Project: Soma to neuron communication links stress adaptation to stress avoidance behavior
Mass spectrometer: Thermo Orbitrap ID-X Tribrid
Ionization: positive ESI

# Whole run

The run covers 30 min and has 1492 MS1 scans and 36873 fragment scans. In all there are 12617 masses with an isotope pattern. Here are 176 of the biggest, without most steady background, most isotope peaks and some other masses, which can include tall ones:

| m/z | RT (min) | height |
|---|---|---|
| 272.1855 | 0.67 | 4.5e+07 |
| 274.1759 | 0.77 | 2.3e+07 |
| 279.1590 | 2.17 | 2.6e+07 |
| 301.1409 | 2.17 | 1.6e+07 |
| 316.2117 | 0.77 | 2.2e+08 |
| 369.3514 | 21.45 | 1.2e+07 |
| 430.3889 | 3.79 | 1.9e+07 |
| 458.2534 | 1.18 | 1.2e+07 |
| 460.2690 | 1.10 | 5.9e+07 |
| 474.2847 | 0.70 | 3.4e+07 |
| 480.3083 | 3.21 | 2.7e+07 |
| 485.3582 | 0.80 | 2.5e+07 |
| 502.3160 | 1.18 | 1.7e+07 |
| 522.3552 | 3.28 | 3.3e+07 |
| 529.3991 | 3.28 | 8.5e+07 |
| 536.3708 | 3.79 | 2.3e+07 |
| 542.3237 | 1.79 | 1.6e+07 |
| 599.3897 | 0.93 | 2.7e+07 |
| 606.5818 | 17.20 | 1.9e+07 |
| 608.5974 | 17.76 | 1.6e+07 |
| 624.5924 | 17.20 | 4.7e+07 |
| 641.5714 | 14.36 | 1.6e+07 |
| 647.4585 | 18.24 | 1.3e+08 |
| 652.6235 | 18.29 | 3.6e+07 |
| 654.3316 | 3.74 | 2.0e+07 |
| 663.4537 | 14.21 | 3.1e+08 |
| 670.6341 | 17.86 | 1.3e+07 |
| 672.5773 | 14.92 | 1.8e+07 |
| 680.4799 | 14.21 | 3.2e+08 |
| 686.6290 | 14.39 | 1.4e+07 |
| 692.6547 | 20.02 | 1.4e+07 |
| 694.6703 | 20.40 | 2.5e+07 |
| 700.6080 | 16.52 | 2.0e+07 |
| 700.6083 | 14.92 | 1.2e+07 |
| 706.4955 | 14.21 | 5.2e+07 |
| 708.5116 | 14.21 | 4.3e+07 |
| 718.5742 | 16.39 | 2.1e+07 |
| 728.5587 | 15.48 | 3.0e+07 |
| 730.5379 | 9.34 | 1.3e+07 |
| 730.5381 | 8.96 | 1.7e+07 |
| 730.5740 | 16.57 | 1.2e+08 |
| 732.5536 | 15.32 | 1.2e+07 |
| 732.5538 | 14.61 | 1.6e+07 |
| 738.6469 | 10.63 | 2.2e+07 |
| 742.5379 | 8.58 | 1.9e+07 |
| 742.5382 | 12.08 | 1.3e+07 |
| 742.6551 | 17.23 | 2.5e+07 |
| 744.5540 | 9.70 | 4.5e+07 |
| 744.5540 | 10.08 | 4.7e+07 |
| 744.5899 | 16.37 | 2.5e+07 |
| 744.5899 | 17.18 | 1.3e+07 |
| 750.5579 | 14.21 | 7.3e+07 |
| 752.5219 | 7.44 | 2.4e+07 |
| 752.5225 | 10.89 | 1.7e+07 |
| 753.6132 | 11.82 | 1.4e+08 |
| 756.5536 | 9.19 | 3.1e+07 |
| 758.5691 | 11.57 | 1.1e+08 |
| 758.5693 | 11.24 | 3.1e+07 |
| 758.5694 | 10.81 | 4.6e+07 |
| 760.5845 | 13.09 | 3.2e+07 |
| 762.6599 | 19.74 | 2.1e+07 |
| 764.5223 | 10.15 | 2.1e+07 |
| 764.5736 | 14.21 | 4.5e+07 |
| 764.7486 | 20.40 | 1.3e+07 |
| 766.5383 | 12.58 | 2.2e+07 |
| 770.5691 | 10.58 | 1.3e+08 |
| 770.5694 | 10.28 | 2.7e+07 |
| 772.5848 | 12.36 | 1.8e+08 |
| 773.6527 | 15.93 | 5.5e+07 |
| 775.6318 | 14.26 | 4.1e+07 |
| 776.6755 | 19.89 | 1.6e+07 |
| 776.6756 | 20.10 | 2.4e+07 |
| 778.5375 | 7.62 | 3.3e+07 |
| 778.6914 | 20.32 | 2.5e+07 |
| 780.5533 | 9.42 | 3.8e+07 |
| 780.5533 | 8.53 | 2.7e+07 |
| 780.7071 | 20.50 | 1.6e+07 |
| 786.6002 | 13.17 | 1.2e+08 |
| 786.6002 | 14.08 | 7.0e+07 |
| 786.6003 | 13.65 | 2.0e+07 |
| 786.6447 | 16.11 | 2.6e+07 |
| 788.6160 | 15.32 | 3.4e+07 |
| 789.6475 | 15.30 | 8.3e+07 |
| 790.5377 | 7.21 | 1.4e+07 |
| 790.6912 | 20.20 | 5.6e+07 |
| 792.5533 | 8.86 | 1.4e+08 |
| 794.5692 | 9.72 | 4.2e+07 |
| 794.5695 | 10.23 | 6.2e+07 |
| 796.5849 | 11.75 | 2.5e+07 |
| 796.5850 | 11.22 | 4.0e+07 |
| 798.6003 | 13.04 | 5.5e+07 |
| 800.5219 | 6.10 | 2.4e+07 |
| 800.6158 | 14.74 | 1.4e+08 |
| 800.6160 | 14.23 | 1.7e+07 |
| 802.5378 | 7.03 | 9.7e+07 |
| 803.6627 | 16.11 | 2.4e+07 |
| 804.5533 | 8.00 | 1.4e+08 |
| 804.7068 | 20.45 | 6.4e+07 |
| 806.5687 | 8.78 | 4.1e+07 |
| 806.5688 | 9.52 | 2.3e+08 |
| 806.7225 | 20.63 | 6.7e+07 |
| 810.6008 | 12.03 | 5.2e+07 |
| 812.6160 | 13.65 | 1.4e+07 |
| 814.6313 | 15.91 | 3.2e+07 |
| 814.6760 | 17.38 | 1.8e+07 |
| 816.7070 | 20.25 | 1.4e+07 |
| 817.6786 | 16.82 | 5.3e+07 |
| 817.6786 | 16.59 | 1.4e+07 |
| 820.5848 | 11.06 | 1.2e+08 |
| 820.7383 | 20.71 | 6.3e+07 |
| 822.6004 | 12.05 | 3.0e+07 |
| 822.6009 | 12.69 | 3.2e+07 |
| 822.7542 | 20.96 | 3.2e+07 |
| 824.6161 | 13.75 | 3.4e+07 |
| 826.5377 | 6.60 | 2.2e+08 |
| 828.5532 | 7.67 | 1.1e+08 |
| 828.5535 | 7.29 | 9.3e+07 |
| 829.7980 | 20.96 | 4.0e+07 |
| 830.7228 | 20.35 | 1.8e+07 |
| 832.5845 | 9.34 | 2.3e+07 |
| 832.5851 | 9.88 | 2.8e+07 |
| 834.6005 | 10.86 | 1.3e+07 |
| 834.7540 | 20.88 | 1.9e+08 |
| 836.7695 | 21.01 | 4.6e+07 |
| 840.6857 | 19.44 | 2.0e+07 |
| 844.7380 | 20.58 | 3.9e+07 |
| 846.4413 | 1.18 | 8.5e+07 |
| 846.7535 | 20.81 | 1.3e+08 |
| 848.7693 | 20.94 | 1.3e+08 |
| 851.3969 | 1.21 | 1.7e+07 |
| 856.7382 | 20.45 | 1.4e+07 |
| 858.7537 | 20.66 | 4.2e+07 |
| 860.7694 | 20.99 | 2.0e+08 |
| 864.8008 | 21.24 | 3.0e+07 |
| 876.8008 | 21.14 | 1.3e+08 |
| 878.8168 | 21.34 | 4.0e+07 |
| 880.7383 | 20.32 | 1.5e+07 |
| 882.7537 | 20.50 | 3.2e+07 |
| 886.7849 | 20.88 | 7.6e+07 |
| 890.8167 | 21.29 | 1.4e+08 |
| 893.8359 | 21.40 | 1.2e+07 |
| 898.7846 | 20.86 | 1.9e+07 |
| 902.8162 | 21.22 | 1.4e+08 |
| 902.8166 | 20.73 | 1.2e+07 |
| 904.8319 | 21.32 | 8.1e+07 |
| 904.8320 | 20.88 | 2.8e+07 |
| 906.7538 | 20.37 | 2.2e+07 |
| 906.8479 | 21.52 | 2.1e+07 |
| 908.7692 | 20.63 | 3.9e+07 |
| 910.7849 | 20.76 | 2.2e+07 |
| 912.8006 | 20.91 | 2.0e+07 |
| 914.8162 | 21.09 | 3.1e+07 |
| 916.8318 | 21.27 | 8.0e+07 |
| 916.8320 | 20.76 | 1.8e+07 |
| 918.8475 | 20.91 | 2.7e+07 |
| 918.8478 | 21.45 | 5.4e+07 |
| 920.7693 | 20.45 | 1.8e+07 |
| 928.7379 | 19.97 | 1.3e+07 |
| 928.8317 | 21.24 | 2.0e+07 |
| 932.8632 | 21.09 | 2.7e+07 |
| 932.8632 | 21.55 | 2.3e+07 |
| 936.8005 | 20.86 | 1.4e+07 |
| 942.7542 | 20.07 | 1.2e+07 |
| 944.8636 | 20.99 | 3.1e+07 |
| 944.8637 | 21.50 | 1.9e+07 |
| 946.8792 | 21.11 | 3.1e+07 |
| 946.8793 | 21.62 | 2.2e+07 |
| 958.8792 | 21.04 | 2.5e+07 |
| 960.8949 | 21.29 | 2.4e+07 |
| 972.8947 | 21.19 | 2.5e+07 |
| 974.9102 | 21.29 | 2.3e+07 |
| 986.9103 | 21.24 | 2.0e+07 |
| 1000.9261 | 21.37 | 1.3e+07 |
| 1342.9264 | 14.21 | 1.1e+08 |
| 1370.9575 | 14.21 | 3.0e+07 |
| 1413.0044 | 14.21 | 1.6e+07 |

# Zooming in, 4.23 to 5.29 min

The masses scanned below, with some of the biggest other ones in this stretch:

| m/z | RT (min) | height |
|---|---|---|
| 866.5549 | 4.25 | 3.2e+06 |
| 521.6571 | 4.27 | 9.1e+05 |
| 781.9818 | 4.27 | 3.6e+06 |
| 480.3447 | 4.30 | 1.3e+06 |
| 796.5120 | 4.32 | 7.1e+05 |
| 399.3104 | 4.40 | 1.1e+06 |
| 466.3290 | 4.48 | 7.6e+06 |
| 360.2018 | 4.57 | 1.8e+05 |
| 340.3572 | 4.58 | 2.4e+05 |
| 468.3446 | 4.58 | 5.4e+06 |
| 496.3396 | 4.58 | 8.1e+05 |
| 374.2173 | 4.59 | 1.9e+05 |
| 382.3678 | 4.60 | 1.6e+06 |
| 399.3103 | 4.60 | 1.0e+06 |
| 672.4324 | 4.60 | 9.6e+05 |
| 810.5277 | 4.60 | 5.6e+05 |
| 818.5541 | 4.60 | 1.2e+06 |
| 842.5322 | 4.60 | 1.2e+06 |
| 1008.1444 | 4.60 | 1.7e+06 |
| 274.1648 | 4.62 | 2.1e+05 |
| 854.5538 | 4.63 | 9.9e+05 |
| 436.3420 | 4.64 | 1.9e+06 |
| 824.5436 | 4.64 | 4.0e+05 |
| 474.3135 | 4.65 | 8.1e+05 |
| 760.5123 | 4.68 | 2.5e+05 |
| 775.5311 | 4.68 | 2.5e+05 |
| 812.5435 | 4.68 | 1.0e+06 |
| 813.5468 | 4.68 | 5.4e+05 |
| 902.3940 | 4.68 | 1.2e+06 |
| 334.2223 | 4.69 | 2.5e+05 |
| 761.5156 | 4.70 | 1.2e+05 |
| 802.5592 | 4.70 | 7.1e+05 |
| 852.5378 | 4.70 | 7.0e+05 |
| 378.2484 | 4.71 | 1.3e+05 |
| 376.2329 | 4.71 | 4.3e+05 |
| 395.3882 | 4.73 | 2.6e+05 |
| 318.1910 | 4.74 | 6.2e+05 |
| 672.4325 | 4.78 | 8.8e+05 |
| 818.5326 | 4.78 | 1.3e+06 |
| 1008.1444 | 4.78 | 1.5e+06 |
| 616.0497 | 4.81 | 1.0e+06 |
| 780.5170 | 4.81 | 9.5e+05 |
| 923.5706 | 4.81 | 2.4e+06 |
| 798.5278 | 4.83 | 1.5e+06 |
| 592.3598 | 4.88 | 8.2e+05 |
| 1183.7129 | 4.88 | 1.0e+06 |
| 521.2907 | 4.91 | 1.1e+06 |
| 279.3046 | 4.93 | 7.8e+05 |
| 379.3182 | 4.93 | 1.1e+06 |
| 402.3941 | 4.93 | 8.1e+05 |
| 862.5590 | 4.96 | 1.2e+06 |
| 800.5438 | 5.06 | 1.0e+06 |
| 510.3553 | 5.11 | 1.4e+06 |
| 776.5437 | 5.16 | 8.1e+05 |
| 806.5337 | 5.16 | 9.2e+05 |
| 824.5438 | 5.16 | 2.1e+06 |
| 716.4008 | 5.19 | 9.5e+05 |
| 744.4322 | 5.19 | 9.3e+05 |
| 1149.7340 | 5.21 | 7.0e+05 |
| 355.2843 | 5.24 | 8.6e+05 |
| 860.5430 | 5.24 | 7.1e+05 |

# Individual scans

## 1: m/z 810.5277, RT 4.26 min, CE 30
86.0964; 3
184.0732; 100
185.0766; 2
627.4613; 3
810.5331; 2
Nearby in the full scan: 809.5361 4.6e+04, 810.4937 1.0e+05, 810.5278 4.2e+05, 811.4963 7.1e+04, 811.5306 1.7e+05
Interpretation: Ion C44H77NO10P+, likely [M+H]+ of C44H76NO10P; structure open. Estimated probability 0.89.
Peak formulas, by exact mass: m/z 184.0732 C5H15NO4P+; m/z 810.5331 C44H77NO10P+ precursor
Possible structures (probability): CCCCCCCCCCCCCCCC(=O)OCC(COP(=O)([O-])OCC[N+](C)(C)C)OC(=O)CCCC=CCC1C=CC(=O)C1=CC1OC1CCCCC as [M+H]+ 4%; CCCCCC=CC=CC(=O)CCCCCCCC(=O)OC(COC(=O)CCCCCCCCc1oc(CCC)c(C)c1C)COP(=O)(O)OCC[N+](C)(C)C as [M+H]+ 3%; CCC=CCC(O)C=CC=CCCCCCCCC(=O)OC(COC(=O)CCCCCCCCc1oc(CCC)c(C)c1C)COP(=O)(O)OCC[N+](C)(C)C as [M+H]+ 3%; CCC=CCC(O)C=CC=CCCCCCCCC(=O)OCC(COP(=O)(O)OCC[N+](C)(C)C)OC(=O)CCCCCCCCc1oc(CCC)c(C)c1C as [M+H]+ 3%; not listed 87%

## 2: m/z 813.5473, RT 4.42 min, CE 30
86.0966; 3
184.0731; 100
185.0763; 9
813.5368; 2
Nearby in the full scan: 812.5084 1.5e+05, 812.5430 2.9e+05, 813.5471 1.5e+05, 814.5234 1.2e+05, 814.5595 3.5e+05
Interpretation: Composition C44H79NO10P+; not identified further. The selected precursor is its M+1 isotope peak. Estimated probability 0.95.

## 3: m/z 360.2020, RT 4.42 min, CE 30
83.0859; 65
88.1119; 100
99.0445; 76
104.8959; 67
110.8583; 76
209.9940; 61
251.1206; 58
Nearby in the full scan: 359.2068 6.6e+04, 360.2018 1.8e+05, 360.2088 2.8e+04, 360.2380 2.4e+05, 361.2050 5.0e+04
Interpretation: Ion formula probably C17H30NO7+. This ion alone may not settle the call. Much of the strong signal is not assigned to this ion. The spectrum may be mixed.

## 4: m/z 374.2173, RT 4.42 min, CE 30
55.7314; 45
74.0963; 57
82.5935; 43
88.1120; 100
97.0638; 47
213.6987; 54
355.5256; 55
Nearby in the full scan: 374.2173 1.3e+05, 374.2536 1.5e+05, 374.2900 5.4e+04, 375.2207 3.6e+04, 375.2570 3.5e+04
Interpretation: Ion formula probably C18H32NO7+. A better scan would help confirm this. Estimated probability 0.83. The spectrum may be mixed.
Peak formulas, by exact mass: m/z 74.0963 C4H12N+; m/z 88.1120 C5H14N+; m/z 97.0638 C6H9O+

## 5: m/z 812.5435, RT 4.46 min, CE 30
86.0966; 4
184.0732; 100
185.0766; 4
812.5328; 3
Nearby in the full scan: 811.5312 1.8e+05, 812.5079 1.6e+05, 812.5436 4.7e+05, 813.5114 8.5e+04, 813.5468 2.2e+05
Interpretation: Composition C44H79NO10P+; not identified further. Estimated probability 0.97.
Peak formulas, by exact mass: m/z 184.0732 C5H15NO4P+; m/z 812.5328 C44H79NO10P+ precursor

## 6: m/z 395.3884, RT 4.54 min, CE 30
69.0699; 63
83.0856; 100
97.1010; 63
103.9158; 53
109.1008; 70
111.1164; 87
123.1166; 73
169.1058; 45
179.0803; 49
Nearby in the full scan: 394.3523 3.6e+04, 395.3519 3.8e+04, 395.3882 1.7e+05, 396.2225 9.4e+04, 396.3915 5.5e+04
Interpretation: Composition C26H51O2+; not identified further. Estimated probability 0.98.
Peak formulas, by exact mass: m/z 69.0699 C5H9+; m/z 83.0856 C6H11+; m/z 97.1010 C7H13+; m/z 109.1008 C8H13+; m/z 111.1164 C8H15+; m/z 123.1166 C9H15+

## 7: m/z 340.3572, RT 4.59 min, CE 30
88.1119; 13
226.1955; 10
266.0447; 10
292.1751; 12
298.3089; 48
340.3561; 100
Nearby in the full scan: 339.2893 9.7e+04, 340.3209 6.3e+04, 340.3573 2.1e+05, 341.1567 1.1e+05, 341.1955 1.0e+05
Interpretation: Composition C22H46NO+; not identified further. Estimated probability 0.99.
Peak formulas, by exact mass: m/z 88.1119 C5H14N+; m/z 298.3089 C19H40NO+ loss of C3H6; m/z 340.3561 C22H46NO+ precursor

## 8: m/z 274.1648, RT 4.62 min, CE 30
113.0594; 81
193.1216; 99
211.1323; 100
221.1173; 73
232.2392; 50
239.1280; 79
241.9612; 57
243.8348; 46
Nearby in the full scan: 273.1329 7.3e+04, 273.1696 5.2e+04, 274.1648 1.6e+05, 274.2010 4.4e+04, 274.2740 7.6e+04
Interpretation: Ion C13H24NO5+, likely [M+NH4]+ of C13H20O5; structure open. Estimated probability 0.95.
Peak formulas, by exact mass: m/z 113.0594 C6H9O2+; m/z 193.1216 C12H17O2+; m/z 211.1323 C12H19O3+ loss of CH5NO2; m/z 221.1173 C13H17O3+ loss of 2 H2O + NH3; m/z 239.1280 C13H19O4+ loss of H2O + NH3

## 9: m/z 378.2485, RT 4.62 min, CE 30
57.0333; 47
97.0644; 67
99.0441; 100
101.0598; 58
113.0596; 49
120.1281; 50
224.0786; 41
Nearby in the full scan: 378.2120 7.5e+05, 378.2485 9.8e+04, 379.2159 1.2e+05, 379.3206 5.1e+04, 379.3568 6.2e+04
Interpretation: Composition C18H36NO7+; not identified further. Estimated probability 0.92.
Peak formulas, by exact mass: m/z 57.0333 C3H5O+; m/z 97.0644 C6H9O+; m/z 99.0441 C5H7O2+; m/z 101.0598 C5H9O2+; m/z 113.0596 C6H9O2+

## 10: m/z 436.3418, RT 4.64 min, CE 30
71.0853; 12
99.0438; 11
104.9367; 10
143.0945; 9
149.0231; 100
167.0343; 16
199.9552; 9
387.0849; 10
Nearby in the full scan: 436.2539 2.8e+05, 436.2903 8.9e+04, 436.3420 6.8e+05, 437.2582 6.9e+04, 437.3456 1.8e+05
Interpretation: Ion C26H46NO4+, likely [M+NH4]+ of C26H42O4; structure open. Estimated probability 0.90.
Peak formulas, by exact mass: m/z 71.0853 C5H11+; m/z 99.0438 C5H7O2+; m/z 149.0231 C8H5O3+; m/z 167.0343 C8H7O4+
Possible structures for C26H42O4 [M+NH4]+ (probability): Dinonyl phthalate, CCCCCCCCCOC(=O)c1ccccc1C(=O)OCCCCCCCCC 11%; Octyl decyl phthalate, CCCCCCCCCCOC(=O)c1ccccc1C(=O)OCCCCCCCC 5%; 1-O-heptyl 2-O-undecyl benzene-1,2-dicarboxylate, CCCCCCCCCCCOC(=O)c1ccccc1C(=O)OCCCCCCC 4%; bis(2-ethylheptyl) benzene-1,2-dicarboxylate, CCCCCC(CC)COC(=O)c1ccccc1C(=O)OCC(CC)CCCCC 3%; not listed 77%

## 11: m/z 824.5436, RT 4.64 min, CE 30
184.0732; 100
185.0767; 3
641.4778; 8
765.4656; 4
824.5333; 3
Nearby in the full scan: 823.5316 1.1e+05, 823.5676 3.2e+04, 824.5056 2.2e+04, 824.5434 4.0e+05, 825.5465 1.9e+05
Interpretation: Composition C45H79NO10P+; not identified further. Estimated probability 1.00.
Peak formulas, by exact mass: m/z 184.0732 C5H15NO4P+; m/z 641.4778 C40H65O6+; m/z 824.5333 C45H79NO10P+ precursor

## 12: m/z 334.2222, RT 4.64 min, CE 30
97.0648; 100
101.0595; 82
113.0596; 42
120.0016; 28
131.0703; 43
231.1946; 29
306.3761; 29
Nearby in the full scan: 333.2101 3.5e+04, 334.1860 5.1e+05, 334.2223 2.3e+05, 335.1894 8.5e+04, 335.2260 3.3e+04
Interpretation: Composition C16H32NO6+; not identified further. Estimated probability 0.95.
Peak formulas, by exact mass: m/z 97.0648 C6H9O+; m/z 101.0595 C5H9O2+; m/z 113.0596 C6H9O2+; m/z 131.0703 C6H11O3+; m/z 231.1946 C13H27O3+

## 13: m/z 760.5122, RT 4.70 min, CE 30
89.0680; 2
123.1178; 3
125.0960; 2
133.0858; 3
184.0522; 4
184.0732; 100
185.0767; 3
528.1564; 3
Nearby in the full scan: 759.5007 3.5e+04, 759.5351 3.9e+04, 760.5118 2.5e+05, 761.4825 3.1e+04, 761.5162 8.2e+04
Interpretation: Lipid PS 34:2 (C40H74NO10P, [M+H]+); chains and positions are not fixed. Estimated probability 0.98.
Peak formulas, by exact mass: m/z 184.0732 C5H15NO4P+

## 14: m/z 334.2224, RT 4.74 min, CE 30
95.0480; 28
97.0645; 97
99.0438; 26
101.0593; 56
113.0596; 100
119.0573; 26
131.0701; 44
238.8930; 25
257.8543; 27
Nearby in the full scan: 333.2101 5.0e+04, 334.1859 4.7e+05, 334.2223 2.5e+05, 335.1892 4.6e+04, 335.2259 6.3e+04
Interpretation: Composition C16H32NO6+; not identified further. Estimated probability 0.95.
Peak formulas, by exact mass: m/z 95.0480 C6H7O+; m/z 97.0645 C6H9O+; m/z 99.0438 C5H7O2+; m/z 101.0593 C5H9O2+; m/z 113.0596 C6H9O2+; m/z 131.0701 C6H11O3+

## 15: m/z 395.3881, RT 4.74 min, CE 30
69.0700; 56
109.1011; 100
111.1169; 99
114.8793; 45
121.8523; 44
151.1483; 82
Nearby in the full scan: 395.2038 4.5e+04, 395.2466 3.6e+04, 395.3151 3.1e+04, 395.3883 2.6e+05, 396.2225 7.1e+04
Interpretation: Composition C26H51O2+; not identified further. Estimated probability 0.99.
Peak formulas, by exact mass: m/z 69.0700 C5H9+; m/z 109.1011 C8H13+; m/z 111.1169 C8H15+; m/z 151.1483 C11H19+

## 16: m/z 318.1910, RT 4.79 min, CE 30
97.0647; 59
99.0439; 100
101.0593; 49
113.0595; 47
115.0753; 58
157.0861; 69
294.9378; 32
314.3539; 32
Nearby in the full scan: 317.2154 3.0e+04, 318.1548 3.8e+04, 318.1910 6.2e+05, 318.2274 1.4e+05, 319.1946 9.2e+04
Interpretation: Ion C15H28NO6+, likely [M+NH4]+ of C15H24O6; structure open. Estimated probability 0.90.
Peak formulas, by exact mass: m/z 97.0647 C6H9O+; m/z 99.0439 C5H7O2+; m/z 101.0593 C5H9O2+; m/z 113.0595 C6H9O2+; m/z 115.0753 C6H11O2+; m/z 157.0861 C8H13O3+

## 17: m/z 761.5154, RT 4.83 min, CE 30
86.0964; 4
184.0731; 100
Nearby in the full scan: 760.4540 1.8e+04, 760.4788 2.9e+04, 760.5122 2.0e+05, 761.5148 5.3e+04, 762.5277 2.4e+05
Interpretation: Probably PS 34:2, C40H74NO10P, as [M+H]+. The selected precursor is its M+1 isotope peak. Estimated probability 0.77.

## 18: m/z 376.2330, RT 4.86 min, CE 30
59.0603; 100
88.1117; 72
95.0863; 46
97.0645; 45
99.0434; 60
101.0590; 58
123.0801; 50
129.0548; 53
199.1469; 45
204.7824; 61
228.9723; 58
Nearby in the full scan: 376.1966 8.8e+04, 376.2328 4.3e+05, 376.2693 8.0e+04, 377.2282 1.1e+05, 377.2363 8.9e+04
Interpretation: Ion formula probably C18H34NO7+. A better scan would help confirm this. Estimated probability 0.85.
Peak formulas, by exact mass: m/z 88.1117 C5H14N+; m/z 95.0863 C7H11+; m/z 97.0645 C6H9O+; m/z 99.0434 C5H7O2+; m/z 101.0590 C5H9O2+; m/z 123.0801 C8H11O+; m/z 129.0548 C6H9O3+; m/z 199.1469 C15H19+

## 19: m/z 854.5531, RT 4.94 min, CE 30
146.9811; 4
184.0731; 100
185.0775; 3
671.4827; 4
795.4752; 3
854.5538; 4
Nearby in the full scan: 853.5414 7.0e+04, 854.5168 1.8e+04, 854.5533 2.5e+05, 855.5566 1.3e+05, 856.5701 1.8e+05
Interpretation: Ion formula probably C46H81NO11P+. Estimated probability 0.72.
Peak formulas, by exact mass: m/z 184.0731 C5H15NO4P+; m/z 671.4827 C34H72O10P+; m/z 854.5538 C46H81NO11P+ precursor

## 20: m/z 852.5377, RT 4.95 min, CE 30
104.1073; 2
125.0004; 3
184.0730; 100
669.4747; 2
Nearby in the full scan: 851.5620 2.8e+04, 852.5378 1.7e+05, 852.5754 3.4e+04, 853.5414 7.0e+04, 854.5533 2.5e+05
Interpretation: Ion formula probably C46H79NO11P+. Estimated probability 0.81.
Peak formulas, by exact mass: m/z 184.0730 C5H15NO4P+

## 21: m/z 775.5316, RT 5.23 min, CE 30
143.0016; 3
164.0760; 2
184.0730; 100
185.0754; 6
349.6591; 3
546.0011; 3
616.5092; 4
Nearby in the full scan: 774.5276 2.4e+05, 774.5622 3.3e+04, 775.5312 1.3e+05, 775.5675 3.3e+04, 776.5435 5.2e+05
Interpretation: Tentatively the lipid PS 35:2 (C41H76NO10P, [M+H]+). The selected precursor is its M+1 isotope peak. Estimated probability 0.67.

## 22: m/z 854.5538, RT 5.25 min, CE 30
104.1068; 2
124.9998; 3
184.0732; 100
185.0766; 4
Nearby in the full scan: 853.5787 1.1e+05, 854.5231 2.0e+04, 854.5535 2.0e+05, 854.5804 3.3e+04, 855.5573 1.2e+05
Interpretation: Ion formula probably C46H81NO11P+. Estimated probability 0.72.
Peak formulas, by exact mass: m/z 184.0732 C5H15NO4P+

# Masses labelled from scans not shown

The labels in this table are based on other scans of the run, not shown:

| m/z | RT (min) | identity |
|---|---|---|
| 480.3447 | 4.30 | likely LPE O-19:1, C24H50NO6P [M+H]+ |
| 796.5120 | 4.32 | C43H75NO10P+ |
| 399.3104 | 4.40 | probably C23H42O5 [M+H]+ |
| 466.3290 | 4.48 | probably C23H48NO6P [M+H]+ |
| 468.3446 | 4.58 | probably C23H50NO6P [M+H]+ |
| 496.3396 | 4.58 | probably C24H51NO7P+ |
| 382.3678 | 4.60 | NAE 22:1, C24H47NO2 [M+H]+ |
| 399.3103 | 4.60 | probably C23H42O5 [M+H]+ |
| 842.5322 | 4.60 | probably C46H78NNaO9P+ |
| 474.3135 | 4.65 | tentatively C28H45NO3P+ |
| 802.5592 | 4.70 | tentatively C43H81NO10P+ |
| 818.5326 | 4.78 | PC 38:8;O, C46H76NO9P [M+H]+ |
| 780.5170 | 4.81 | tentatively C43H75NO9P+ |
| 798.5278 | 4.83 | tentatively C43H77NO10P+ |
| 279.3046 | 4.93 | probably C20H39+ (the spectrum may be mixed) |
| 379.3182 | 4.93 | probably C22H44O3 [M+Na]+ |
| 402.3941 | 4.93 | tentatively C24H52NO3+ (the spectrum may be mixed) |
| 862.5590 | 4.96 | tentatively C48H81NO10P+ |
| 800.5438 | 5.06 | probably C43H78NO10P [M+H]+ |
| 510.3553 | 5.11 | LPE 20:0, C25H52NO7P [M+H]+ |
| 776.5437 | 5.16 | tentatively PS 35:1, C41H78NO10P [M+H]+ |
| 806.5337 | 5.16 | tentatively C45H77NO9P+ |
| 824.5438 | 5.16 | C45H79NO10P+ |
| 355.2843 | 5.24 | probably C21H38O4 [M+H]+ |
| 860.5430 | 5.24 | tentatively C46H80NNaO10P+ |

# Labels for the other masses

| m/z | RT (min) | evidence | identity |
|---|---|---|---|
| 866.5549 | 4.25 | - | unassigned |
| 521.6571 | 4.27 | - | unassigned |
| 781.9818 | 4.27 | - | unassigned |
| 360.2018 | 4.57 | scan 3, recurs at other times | tentatively C17H30NO7+ (the spectrum may be mixed) (perhaps background, or a peak's tail) |
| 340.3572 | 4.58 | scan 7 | C22H46NO+ |
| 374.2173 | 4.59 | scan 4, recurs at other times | tentatively C18H32NO7+ (the spectrum may be mixed) (perhaps background, or a peak's tail) |
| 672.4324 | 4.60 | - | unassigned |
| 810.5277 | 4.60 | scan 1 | probably C44H76NO10P [M+H]+ |
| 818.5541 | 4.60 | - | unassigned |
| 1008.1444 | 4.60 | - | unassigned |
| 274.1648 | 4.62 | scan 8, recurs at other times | probably C13H20O5 [M+NH4]+ (perhaps background, or a peak's tail) |
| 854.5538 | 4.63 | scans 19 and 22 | tentatively C46H81NO11P+ |
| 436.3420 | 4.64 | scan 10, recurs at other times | probably C26H42O4 [M+NH4]+ (perhaps background, or a peak's tail) |
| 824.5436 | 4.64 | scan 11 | C45H79NO10P+ |
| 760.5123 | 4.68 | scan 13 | PS 34:2, C40H74NO10P [M+H]+ |
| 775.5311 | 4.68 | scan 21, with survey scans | probably an isotope peak of 774.5278 |
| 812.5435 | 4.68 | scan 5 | C44H79NO10P+ |
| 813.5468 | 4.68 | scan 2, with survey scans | probably an isotope peak of 812.5435 |
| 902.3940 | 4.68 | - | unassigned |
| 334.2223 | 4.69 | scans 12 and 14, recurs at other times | C16H32NO6+ (perhaps background, or a peak's tail) |
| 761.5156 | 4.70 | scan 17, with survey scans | probably an isotope peak of 760.5123 |
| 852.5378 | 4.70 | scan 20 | tentatively C46H79NO11P+ |
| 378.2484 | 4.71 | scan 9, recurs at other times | C18H36NO7+ (perhaps background, or a peak's tail) |
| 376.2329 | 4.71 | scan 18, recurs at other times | tentatively C18H34NO7+ (perhaps background, or a peak's tail) |
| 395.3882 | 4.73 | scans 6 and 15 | C26H51O2+ |
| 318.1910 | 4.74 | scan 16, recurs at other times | probably C15H24O6 [M+NH4]+ (perhaps background, or a peak's tail) |
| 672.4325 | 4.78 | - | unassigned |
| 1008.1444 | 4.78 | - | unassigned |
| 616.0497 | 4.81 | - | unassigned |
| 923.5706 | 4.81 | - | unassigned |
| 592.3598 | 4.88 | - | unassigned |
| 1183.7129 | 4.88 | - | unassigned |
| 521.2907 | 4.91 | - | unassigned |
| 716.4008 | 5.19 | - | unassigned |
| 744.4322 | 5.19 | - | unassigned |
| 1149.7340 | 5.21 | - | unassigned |